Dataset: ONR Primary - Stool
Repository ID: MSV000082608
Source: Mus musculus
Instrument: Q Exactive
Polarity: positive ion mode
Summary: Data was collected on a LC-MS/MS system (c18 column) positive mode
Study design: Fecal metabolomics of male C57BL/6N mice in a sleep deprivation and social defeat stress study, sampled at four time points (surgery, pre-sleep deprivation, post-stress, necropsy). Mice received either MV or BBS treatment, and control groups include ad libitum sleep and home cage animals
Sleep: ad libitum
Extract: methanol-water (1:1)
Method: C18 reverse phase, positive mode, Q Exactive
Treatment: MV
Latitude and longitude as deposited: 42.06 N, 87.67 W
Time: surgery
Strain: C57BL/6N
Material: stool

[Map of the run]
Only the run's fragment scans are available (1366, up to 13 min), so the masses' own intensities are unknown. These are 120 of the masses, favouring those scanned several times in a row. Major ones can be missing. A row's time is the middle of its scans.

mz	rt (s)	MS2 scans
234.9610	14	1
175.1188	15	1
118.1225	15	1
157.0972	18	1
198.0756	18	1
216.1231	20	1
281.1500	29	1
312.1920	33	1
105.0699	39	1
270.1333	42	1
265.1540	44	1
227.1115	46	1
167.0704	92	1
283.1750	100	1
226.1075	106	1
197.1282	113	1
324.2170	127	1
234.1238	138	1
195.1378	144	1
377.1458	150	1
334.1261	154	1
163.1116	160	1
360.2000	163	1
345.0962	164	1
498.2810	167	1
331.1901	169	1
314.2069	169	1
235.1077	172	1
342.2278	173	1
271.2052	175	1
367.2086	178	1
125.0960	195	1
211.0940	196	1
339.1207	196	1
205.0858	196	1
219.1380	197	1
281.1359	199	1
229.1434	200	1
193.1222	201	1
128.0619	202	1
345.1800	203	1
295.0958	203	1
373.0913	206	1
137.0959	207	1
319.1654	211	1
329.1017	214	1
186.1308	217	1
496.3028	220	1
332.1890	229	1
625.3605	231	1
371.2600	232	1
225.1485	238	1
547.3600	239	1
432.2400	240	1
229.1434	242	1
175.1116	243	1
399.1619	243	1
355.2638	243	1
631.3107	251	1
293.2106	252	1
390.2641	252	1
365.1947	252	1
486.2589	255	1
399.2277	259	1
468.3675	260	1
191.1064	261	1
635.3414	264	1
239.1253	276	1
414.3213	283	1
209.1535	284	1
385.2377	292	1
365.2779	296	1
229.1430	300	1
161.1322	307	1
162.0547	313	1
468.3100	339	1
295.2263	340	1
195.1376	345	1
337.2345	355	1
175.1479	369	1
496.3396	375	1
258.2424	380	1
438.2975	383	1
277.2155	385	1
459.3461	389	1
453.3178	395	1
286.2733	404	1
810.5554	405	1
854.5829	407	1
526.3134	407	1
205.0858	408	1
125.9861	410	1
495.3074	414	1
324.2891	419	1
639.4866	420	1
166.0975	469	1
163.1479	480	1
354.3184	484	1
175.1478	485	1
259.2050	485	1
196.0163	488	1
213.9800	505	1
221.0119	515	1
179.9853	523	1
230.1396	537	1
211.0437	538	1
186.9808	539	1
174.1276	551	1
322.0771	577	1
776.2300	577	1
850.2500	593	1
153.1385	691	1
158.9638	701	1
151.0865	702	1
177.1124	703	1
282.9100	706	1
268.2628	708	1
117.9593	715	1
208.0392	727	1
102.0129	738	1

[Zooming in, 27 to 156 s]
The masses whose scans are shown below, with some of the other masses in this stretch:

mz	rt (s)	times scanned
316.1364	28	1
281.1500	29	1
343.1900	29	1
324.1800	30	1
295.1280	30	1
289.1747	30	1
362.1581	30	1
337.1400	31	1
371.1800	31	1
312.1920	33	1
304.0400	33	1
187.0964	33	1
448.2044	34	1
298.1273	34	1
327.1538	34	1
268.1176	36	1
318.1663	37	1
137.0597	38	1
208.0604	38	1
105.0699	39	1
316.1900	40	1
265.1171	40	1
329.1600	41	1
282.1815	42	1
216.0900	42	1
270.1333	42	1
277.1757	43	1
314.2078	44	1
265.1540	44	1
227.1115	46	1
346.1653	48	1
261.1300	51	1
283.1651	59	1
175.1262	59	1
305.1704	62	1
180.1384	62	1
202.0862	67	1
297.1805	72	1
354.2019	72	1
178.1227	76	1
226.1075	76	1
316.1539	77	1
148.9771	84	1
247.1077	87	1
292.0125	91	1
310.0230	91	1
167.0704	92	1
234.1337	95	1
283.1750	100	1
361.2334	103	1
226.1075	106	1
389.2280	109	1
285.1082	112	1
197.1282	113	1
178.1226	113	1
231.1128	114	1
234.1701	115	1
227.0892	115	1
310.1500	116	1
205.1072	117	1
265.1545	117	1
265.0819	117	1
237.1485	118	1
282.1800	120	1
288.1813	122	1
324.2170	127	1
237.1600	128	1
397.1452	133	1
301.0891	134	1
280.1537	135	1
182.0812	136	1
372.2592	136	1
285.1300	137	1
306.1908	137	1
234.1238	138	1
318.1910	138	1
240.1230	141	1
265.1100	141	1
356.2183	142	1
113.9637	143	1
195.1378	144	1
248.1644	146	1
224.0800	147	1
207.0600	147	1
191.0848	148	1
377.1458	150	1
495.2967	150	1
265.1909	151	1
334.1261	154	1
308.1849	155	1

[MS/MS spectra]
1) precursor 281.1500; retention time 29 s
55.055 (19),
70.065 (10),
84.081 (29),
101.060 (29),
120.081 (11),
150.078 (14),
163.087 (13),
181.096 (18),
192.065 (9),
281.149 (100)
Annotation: Tentative composition C14H21N2O4+. This scan alone may not settle the call.
Peaks: 55.055 = C4H7+; 70.065 = C4H8N+; 84.081 = C5H10N+; 101.060 = C5H9O2+; 120.081 = C8H10N+; 163.087 = C9H11N2O+; 181.096 = C9H13N2O2+; 192.065 = C10H10NO3+ loss of C4H11NO; 281.149 = precursor

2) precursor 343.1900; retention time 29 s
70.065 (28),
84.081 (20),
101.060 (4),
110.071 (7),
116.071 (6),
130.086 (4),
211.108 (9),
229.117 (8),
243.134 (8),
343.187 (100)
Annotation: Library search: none. No formula scored well. By mass alone: 130.086 C6H12NO2+, 116.071 C5H10NO2+, 110.071 C5H8N3+, 101.060 C5H9O2+, 84.081 C5H10N+, 70.065 C4H8N+. Possible markers: 110.071 (histidine immonium), 84.081 (lysine or pipecolate immonium), 70.065 (proline immonium).

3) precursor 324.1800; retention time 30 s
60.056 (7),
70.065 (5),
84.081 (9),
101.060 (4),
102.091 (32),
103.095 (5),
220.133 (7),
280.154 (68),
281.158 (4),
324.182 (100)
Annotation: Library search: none. Ranked ion formulas (unconfirmed): C17H26NO5+, score 0.65. Assuming C17H26NO5+: fragment formulas: 280.154 C15H22NO4+, 220.133 C13H18NO2+, 102.091 C5H12NO+, 101.060 C5H9O2+, 84.081 C5H10N+, 70.065 C4H8N+.

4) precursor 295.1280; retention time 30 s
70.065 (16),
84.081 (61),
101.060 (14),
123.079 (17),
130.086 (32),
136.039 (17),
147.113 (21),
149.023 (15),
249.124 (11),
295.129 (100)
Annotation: Ion C14H19N2O5+, likely [M+H]+ of C14H18N2O5; structure open.
Candidates for C14H18N2O5 [M+H]+, with the chance of each: 2-[(5-amino-1-carboxypentyl)carbamoyl]benzoic acid, NCCCCC(NC(=O)c1ccccc1C(=O)O)C(=O)O, p=33%; 2-[[(5S)-5-amino-5-carboxypentyl]carbamoyl]benzoic acid, NC(CCCCNC(=O)c1ccccc1C(=O)O)C(=O)O, p=8%; none of these, p=59%
Peaks: 70.065 = C4H8N+; 84.081 = C5H10N+; 101.060 = C5H9O2+; 130.086 = C6H12NO2+; 136.039 = C7H6NO2+; 147.113 = C6H15N2O2+; 149.023 = C8H5O3+; 249.124 = C13H17N2O3+ loss of CH2O2; 295.129 = precursor

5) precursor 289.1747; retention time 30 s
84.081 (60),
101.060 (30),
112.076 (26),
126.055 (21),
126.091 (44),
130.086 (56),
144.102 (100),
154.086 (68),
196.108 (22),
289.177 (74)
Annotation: Tentative composition C13H25N2O5+. This scan alone may not settle the call.
Peaks: 84.081 = C5H10N+; 101.060 = C5H9O2+; 112.076 = C6H10NO+; 126.055 = C6H8NO2+; 126.091 = C7H12NO+; 130.086 = C6H12NO2+; 144.102 = C7H14NO2+; 154.086 = C8H12NO2+; 196.108 = C11H16O3+•; 289.177 = precursor

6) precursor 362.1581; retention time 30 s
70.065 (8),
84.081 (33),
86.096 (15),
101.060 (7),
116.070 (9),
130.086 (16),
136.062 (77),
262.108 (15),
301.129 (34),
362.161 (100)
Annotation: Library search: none. No formula scored well. By mass alone: 136.062 C5H6N5+, 130.086 C6H12NO2+, 116.070 C5H10NO2+, 101.060 C5H9O2+, 86.096 C5H12N+, 84.081 C5H10N+, 70.065 C4H8N+. Possible markers: 136.062 (protonated adenine), 86.096 (leucine or isoleucine immonium), 84.081 (lysine or pipecolate immonium).

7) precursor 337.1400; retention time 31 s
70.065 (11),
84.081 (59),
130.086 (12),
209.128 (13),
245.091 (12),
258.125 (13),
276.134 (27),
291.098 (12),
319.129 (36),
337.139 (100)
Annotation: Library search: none. Ranked ion formulas (unconfirmed): C16H21N2O6+, score 0.41. Neutral losses: H2O to 319.129, C2H6O to 291.098. By mass alone: 130.086 C6H12NO2+, 84.081 C5H10N+, 70.065 C4H8N+. Possible markers: 84.081 (lysine or pipecolate immonium), 70.065 (proline immonium).

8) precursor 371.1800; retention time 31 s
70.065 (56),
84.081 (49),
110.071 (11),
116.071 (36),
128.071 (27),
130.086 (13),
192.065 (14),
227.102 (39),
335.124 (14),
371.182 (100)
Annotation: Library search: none. No formula scored well. By mass alone: 130.086 C6H12NO2+, 128.071 C6H10NO2+, 116.071 C5H10NO2+, 110.071 C5H8N3+, 84.081 C5H10N+, 70.065 C4H8N+. Possible markers: 110.071 (histidine immonium), 84.081 (lysine or pipecolate immonium), 70.065 (proline immonium).

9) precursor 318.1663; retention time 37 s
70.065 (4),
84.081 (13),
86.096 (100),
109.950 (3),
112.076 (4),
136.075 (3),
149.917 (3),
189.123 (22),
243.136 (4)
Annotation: Ion C13H24N3O6+, likely [M+H]+ of C13H23N3O6; structure open.
Candidates for C13H23N3O6 [M+H]+, with the chance of each: gamma-Glu-Leu-Gly, CC(C)CC(NC(=O)CCC(N)C(=O)O)C(=O)NCC(=O)O, p=17%; none of these, p=83%
Peaks: 84.081 = C5H10N+; 86.096 = C5H12N+; 112.076 = C6H10NO+; 189.123 = C8H17N2O3+

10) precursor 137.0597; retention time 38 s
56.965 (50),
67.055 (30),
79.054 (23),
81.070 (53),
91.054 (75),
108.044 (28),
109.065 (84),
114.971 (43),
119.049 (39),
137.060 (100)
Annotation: Ion formula C8H9O2+; adduct and structure open.
Candidates for C8H8O2 [M+H]+, with the chance of each: Phenylacetic acid, O=C(O)Cc1ccccc1, p=13%; 5-[(E)-but-2-enylidene]furan-2-one, CC=CC=C1C=CC(=O)O1, p=3%; none of these, p=84%
Peaks: 67.055 = C5H7+ loss of C3H2O2; 79.054 = C6H7+ loss of C2H2O2; 81.070 = C6H9+ loss of C2O2; 91.054 = C7H7+ loss of CH2O2; 109.065 = C7H9O+ loss of CO; 119.049 = C8H7O+ loss of H2O; 137.060 = precursor

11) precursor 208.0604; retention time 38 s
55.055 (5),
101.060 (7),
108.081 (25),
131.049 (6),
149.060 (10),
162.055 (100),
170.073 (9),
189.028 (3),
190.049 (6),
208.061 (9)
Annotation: Ion C10H10NO4+, likely [M+H]+ of C10H9NO4; structure open.
Peaks: 55.055 = C4H7+; 108.081 = C7H10N+ loss of C3O4; 131.049 = C9H7O+ loss of CH3NO3; 149.060 = C9H9O2+ loss of CHNO2; 162.055 = C9H8NO2+ loss of CH2O2; 190.049 = C10H8NO3+ loss of H2O; 208.061 = precursor

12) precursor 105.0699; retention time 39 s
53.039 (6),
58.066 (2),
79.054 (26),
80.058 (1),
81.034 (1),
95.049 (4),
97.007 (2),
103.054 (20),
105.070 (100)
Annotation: Ion formula C8H9+; adduct and structure open.
Peaks: 53.039 = C4H5+ loss of C4H4; 79.054 = C6H7+ loss of C2H2; 105.070 = precursor

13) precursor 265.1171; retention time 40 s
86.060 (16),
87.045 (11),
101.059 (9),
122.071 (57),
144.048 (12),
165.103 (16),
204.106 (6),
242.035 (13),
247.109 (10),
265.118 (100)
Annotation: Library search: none. No formula scored well. By mass alone: 122.071 C6H8N3+, 101.059 C5H9O2+, 87.045 C4H7O2+, 86.060 C4H8NO+.

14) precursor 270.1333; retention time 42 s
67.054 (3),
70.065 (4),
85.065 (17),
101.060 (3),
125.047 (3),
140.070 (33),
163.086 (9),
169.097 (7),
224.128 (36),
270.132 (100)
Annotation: Tentative composition C13H20NO5+.
Peaks: 67.054 = C5H7+; 70.065 = C4H8N+; 85.065 = C5H9O+; 101.060 = C5H9O2+; 140.070 = C7H10NO2+; 224.128 = C12H18NO3+ loss of CH2O2; 270.132 = precursor

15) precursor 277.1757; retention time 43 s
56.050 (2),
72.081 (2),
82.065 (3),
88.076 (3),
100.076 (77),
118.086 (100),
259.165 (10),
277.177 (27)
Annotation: Ion C12H25N2O5+, likely [M+H]+ of C12H24N2O5; structure open. Class: Carboxylic acids and derivatives.
Peaks: 100.076 = C5H10NO+; 118.086 = C5H12NO2+; 259.165 = C12H23N2O4+ loss of H2O; 277.177 = precursor

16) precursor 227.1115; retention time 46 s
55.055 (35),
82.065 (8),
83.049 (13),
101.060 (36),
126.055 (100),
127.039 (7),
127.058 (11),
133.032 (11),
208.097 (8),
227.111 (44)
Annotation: Ion C11H16NO4+, likely [M+H]+ of C11H15NO4; structure open. What was isolated is the M+1 isotope of that ion.

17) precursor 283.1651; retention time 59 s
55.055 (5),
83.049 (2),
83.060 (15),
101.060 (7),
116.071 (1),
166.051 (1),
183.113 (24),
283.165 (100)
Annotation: Tentative composition C14H23N2O4+.
Candidates for C14H23N2O4 [M]+, with the chance of each: Cc1n(CCCCC(=O)O)cc[n+]1CCCCC(=O)O (in silico), p=16%; none of these, p=84%
Peaks: 55.055 = C4H7+; 83.049 = C5H7O+; 83.060 = C4H7N2+; 101.060 = C5H9O2+; 183.113 = C9H15N2O2+; 283.165 = precursor

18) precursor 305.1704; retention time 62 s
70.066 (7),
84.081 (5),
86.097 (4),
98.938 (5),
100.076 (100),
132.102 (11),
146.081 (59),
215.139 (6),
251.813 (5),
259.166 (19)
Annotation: Ion C13H25N2O6+, likely [M+H]+ of C13H24N2O6; structure open. Class: Carboxylic acids and derivatives.
Candidates for C13H24N2O6 [M+H]+, with the chance of each: CCC(C)C(NC(=O)C(NC(C)C(=O)O)C(C)O)C(=O)O (in silico), p=5%; CCC(C)C(NC(=O)C(C)NC(C(=O)O)C(C)O)C(=O)O (in silico), p=5%; none of these, p=90%
Peaks: 70.066 = C4H8N+; 84.081 = C5H10N+; 100.076 = C5H10NO+; 132.102 = C6H14NO2+; 146.081 = C6H12NO3+; 215.139 = C10H19N2O3+ loss of C3H6O3; 259.166 = C12H23N2O4+ loss of CH2O2

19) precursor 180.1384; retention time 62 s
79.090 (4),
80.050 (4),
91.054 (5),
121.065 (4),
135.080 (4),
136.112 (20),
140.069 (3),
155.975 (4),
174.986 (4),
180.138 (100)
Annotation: Ion formula C11H18NO+; adduct and structure open.
Peaks: 80.050 = C5H6N+; 91.054 = C7H7+ loss of C4H11NO; 121.065 = C8H9O+ loss of C3H9N; 135.080 = C9H11O+ loss of C2H7N; 136.112 = C9H14N+ loss of C2H4O; 180.138 = precursor

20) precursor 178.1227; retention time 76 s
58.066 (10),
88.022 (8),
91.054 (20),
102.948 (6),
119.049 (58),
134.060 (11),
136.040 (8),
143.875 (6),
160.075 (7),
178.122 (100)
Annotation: Ion formula C11H16NO+; adduct and structure open.
Candidates for C11H16NO [M]+, with the chance of each: trimethyl(phenacyl)azanium, C[N+](C)(C)CC(=O)c1ccccc1, p=15%; (2-formylphenyl)methyl-trimethylazanium, C[N+](C)(C)Cc1ccccc1C=O, p=5%; none of these, p=80%
Peaks: 58.066 = C3H8N+; 91.054 = C7H7+ loss of C4H9NO; 119.049 = C8H7O+ loss of C3H9N; 134.060 = C8H8NO+ loss of C3H8; 178.122 = precursor

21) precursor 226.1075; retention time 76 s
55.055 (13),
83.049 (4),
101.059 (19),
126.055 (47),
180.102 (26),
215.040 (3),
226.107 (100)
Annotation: Ion C11H16NO4+, likely [M+H]+ of C11H15NO4; structure open.
Candidates for C11H15NO4 [M+H]+, with the chance of each: 5-(3-hydroxy-2-methyl-4-oxo-1-pyridinyl)pentanoic acid, Cc1c(O)c(=O)ccn1CCCCC(=O)O, p=17%; Cc1cc(O)cc(=O)n1CCCCC(=O)O (in silico), p=6%; none of these, p=77%
Peaks: 55.055 = C4H7+; 83.049 = C5H7O+; 101.059 = C5H9O2+; 126.055 = C6H8NO2+; 180.102 = C10H14NO2+ loss of CH2O2; 226.107 = precursor

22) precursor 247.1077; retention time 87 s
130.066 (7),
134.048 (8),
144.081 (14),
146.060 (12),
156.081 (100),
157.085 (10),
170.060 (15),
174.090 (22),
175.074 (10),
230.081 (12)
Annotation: Ion C13H15N2O3+, likely [M+H]+ of C13H14N2O3; structure open.
Candidates for C13H14N2O3 [M+H]+, with the chance of each: O=C(O)C1Cc2c([nH]c3ccccc23)C(CO)N1, p=36%; N-Acetyltryptophan, CC(=O)NC(Cc1c[nH]c2ccccc12)C(=O)O, p=4%; none of these, p=60%
Peaks: 144.081 = C10H10N+; 146.060 = C9H8NO+; 156.081 = C11H10N+ loss of C2H5NO3; 170.060 = C11H8NO+ loss of C2H7NO2; 174.090 = C11H12NO+ loss of C2H3NO2; 230.081 = C13H12NO3+ loss of NH3

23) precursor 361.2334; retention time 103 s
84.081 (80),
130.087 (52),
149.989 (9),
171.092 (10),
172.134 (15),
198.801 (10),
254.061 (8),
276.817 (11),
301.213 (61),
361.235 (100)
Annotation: Ion C17H33N2O6+, likely [M+H]+ of C17H32N2O6; structure open.
Peaks: 84.081 = C5H10N+; 130.087 = C6H12NO2+; 171.092 = C11H11N2+; 172.134 = C9H18NO2+; 301.213 = C15H29N2O4+ loss of C2H4O2; 361.235 = precursor

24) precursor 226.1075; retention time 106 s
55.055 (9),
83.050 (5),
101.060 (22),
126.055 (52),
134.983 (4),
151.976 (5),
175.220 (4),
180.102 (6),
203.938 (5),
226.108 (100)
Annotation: Ion C11H16NO4+, likely [M+H]+ of C11H15NO4; structure open.
Candidates for C11H15NO4 [M+H]+, with the chance of each: 5-(3-hydroxy-2-methyl-4-oxo-1-pyridinyl)pentanoic acid, Cc1c(O)c(=O)ccn1CCCCC(=O)O, p=17%; Cc1cc(O)cc(=O)n1CCCCC(=O)O (in silico), p=6%; none of these, p=77%
Peaks: 55.055 = C4H7+; 83.050 = C5H7O+; 101.060 = C5H9O2+; 126.055 = C6H8NO2+; 180.102 = C10H14NO2+ loss of CH2O2; 226.108 = precursor

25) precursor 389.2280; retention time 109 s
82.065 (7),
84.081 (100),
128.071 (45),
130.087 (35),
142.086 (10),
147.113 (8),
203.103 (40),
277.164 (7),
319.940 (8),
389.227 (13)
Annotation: Ion C18H33N2O7+, likely [M+H]+ of C18H32N2O7; structure open. Class: Carboxylic acids and derivatives.
Peaks: 82.065 = C5H8N+; 84.081 = C5H10N+; 128.071 = C6H10NO2+; 130.087 = C6H12NO2+; 142.086 = C7H12NO2+; 147.113 = C6H15N2O2+; 203.103 = C8H15N2O4+; 277.164 = C13H25O6+; 389.227 = precursor

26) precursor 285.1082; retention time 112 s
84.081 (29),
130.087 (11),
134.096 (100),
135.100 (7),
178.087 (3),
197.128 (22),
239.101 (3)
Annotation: Level 4: C12H16N2O6 | [M+H]+.
Peaks: 84.081 = C5H10N+; 130.087 = C6H12NO2+; 134.096 = C9H12N+; 197.128 = C10H17N2O2+ loss of C2O4

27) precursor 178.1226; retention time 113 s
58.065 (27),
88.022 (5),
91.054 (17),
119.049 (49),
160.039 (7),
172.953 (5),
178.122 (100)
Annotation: Ion formula C11H16NO+; adduct and structure open.
Candidates for C11H16NO [M]+, with the chance of each: (3-formylphenyl)methyl-trimethylazanium, C[N+](C)(C)Cc1cccc(C=O)c1, p=28%; (2-formylphenyl)methyl-trimethylazanium, C[N+](C)(C)Cc1ccccc1C=O, p=27%; trimethyl(phenacyl)azanium, C[N+](C)(C)CC(=O)c1ccccc1, p=16%; (4-formylphenyl)methyl-trimethylazanium, C[N+](C)(C)Cc1ccc(C=O)cc1, p=4%; none of these, p=25%
Peaks: 58.065 = C3H8N+; 91.054 = C7H7+ loss of C4H9NO; 119.049 = C8H7O+ loss of C3H9N; 178.122 = precursor

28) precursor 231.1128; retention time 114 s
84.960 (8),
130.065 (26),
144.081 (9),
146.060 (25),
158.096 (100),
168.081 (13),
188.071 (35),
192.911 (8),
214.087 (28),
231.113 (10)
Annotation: [M+H]+ of Tetrahydroharman-3-carboxylic acid (C13H14N2O2); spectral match. CC1NC(C(=O)O)Cc2c1[nH]c1ccccc21. Compound class: Alkaloids and derivatives > Harmala alkaloids.
Peaks: 130.065 = C9H8N+ indolylmethyl (quinolinium); 144.081 = C10H10N+ loss of C3H5NO2; 146.060 = C9H8NO+ loss of C4H7NO; 158.096 = C11H12N+ loss of C2H3NO2; 168.081 = C12H10N+ loss of CH5NO2; 188.071 = C11H10NO2+ loss of C2H5N; 214.087 = C13H12NO2+ loss of NH3; 231.113 = precursor

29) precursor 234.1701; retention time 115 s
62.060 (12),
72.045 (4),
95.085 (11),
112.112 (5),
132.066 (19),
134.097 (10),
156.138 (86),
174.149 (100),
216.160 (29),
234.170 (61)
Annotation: Ion C11H24NO4+, likely [M+H]+ of C11H23NO4; structure open.
Candidates for C11H23NO4 [M+H]+, with the chance of each: CCCCCC(O)C(CC(=O)O)NCCO (in silico), p=10%; none of these, p=90%
Peaks: 62.060 = C2H8NO+; 72.045 = C3H6NO+; 95.085 = C7H11+; 112.112 = C7H14N+; 132.066 = C5H10NO3+; 134.097 = C9H12N+; 156.138 = C9H18NO+ loss of C2H6O3; 174.149 = C9H20NO2+ loss of C2H4O2; 216.160 = C11H22NO3+ loss of H2O; 234.170 = precursor

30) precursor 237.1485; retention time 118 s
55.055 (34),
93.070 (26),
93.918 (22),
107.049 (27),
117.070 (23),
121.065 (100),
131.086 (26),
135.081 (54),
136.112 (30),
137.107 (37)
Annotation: Ion formula C14H21O3+; adduct and structure open.
Peaks: 55.055 = C4H7+; 93.070 = C7H9+; 107.049 = C7H7O+; 117.070 = C9H9+; 121.065 = C8H9O+; 131.086 = C10H11+; 135.081 = C9H11O+

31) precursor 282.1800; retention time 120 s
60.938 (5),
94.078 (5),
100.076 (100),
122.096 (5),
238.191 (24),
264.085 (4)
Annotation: Ion formula C14H24N3O3+; adduct and structure open.
Peaks: 100.076 = C5H10NO+; 122.096 = C8H12N+; 238.191 = C13H24N3O+ loss of CO2

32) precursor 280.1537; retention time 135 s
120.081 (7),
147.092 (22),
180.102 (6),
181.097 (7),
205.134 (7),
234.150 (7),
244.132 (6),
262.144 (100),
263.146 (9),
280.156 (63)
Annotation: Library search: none. Ranked ion formulas (unconfirmed): C15H22NO4+, score 0.96. The first would be C15H21NO4 as [M+H]+. Assuming C15H22NO4+: fragments: 262.144 C15H20NO3+, 244.132 C15H18NO2+, 234.150 C14H20NO2+, 180.102 C10H14NO2+, 120.081 C8H10N+. Neutral losses: H2O to 262.144.

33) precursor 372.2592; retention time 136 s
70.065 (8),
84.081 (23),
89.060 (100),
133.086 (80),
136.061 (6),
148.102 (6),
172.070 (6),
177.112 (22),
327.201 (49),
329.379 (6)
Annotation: Tentative composition C16H38NO8+.
Peaks: 89.060 = C4H9O2+; 133.086 = C6H13O3+; 177.112 = C8H17O4+; 327.201 = C14H31O8+ loss of C2H7N

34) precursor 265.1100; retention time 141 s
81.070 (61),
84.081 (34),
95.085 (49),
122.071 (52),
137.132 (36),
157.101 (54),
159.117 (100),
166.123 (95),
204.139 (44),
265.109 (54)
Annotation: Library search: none. No formula scored well. By mass alone: 159.117 C12H15+, 157.101 C12H13+, 137.132 C10H17+, 122.071 C6H8N3+, 95.085 C7H11+, 84.081 C5H10N+, 81.070 C6H9+. Possible markers: 84.081 (lysine or pipecolate immonium).

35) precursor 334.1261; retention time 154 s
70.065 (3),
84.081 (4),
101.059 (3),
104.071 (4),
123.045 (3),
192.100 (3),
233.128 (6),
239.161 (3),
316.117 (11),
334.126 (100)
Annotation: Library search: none. No formula scored well. By mass alone: 123.045 C7H7O2+, 104.071 C4H10NO2+, 84.081 C5H10N+, 70.065 C4H8N+. Possible markers: 84.081 (lysine or pipecolate immonium), 70.065 (proline immonium).

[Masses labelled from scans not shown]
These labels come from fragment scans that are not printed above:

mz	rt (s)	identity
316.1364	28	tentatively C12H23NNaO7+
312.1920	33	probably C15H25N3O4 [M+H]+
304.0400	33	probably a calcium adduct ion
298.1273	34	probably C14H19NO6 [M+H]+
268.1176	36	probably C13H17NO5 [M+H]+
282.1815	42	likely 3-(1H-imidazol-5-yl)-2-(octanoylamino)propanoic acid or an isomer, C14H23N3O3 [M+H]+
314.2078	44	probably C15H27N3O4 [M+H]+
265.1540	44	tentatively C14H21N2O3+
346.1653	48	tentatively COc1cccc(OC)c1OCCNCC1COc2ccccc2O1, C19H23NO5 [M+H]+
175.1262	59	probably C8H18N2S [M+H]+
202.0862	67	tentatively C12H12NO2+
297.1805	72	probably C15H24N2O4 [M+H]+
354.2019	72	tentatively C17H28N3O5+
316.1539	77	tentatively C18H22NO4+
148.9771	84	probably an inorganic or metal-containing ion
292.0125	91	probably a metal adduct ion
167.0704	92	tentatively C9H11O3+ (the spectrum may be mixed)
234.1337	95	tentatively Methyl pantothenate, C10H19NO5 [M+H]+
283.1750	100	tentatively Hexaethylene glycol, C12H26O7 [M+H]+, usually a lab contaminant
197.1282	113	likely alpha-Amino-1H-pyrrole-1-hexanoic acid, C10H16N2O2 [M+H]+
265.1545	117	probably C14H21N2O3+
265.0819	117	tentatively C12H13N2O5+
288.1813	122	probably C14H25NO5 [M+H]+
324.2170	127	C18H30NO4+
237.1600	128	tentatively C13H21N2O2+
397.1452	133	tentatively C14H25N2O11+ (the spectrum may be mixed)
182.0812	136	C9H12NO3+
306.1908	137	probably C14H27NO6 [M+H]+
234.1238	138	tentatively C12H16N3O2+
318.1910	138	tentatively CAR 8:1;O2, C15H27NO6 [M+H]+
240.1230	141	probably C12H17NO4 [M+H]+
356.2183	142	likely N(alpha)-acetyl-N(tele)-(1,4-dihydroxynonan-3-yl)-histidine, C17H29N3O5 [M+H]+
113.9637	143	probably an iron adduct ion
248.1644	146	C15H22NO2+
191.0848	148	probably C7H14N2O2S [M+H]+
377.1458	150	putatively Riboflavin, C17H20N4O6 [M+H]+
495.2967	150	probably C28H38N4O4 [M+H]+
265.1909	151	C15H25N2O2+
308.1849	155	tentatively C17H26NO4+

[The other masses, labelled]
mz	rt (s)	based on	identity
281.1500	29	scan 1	tentatively C14H21N2O4+
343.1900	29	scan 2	unknown
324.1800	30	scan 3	unknown
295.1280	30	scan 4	probably C14H18N2O5 [M+H]+
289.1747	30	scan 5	tentatively C13H25N2O5+
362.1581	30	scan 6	unknown
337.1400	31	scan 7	unknown
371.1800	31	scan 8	unknown
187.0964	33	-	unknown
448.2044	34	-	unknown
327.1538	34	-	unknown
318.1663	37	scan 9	probably C13H23N3O6 [M+H]+
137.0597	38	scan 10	C8H9O2+
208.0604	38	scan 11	probably C10H9NO4 [M+H]+
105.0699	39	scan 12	C8H9+
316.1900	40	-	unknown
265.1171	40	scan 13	unknown
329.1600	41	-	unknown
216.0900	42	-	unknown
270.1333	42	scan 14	tentatively C13H20NO5+
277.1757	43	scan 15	probably C12H24N2O5 [M+H]+
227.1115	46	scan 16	perhaps an isotope peak of C11H16NO4+
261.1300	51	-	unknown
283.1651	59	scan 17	tentatively C14H23N2O4+
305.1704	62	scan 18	probably C13H24N2O6 [M+H]+
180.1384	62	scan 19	C11H18NO+
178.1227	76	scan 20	C11H16NO+
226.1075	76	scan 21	probably C11H15NO4 [M+H]+
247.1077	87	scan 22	probably C13H14N2O3 [M+H]+
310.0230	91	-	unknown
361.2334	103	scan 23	probably C17H32N2O6 [M+H]+
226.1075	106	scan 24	probably C11H15NO4 [M+H]+
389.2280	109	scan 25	probably C18H32N2O7 [M+H]+
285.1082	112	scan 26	probably C12H16N2O6 [M+H]+
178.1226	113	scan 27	C11H16NO+
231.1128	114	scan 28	putatively Tetrahydroharman-3-carboxylic acid, C13H14N2O2 [M+H]+
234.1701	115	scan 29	probably C11H23NO4 [M+H]+
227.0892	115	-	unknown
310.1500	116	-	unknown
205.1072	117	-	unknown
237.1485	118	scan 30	C14H21O3+
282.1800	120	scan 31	C14H24N3O3+
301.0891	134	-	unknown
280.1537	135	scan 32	unknown
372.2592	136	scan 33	tentatively C16H38NO8+
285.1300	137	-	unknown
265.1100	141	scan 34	unknown
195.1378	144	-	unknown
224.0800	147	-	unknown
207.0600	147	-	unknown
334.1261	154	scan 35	unknown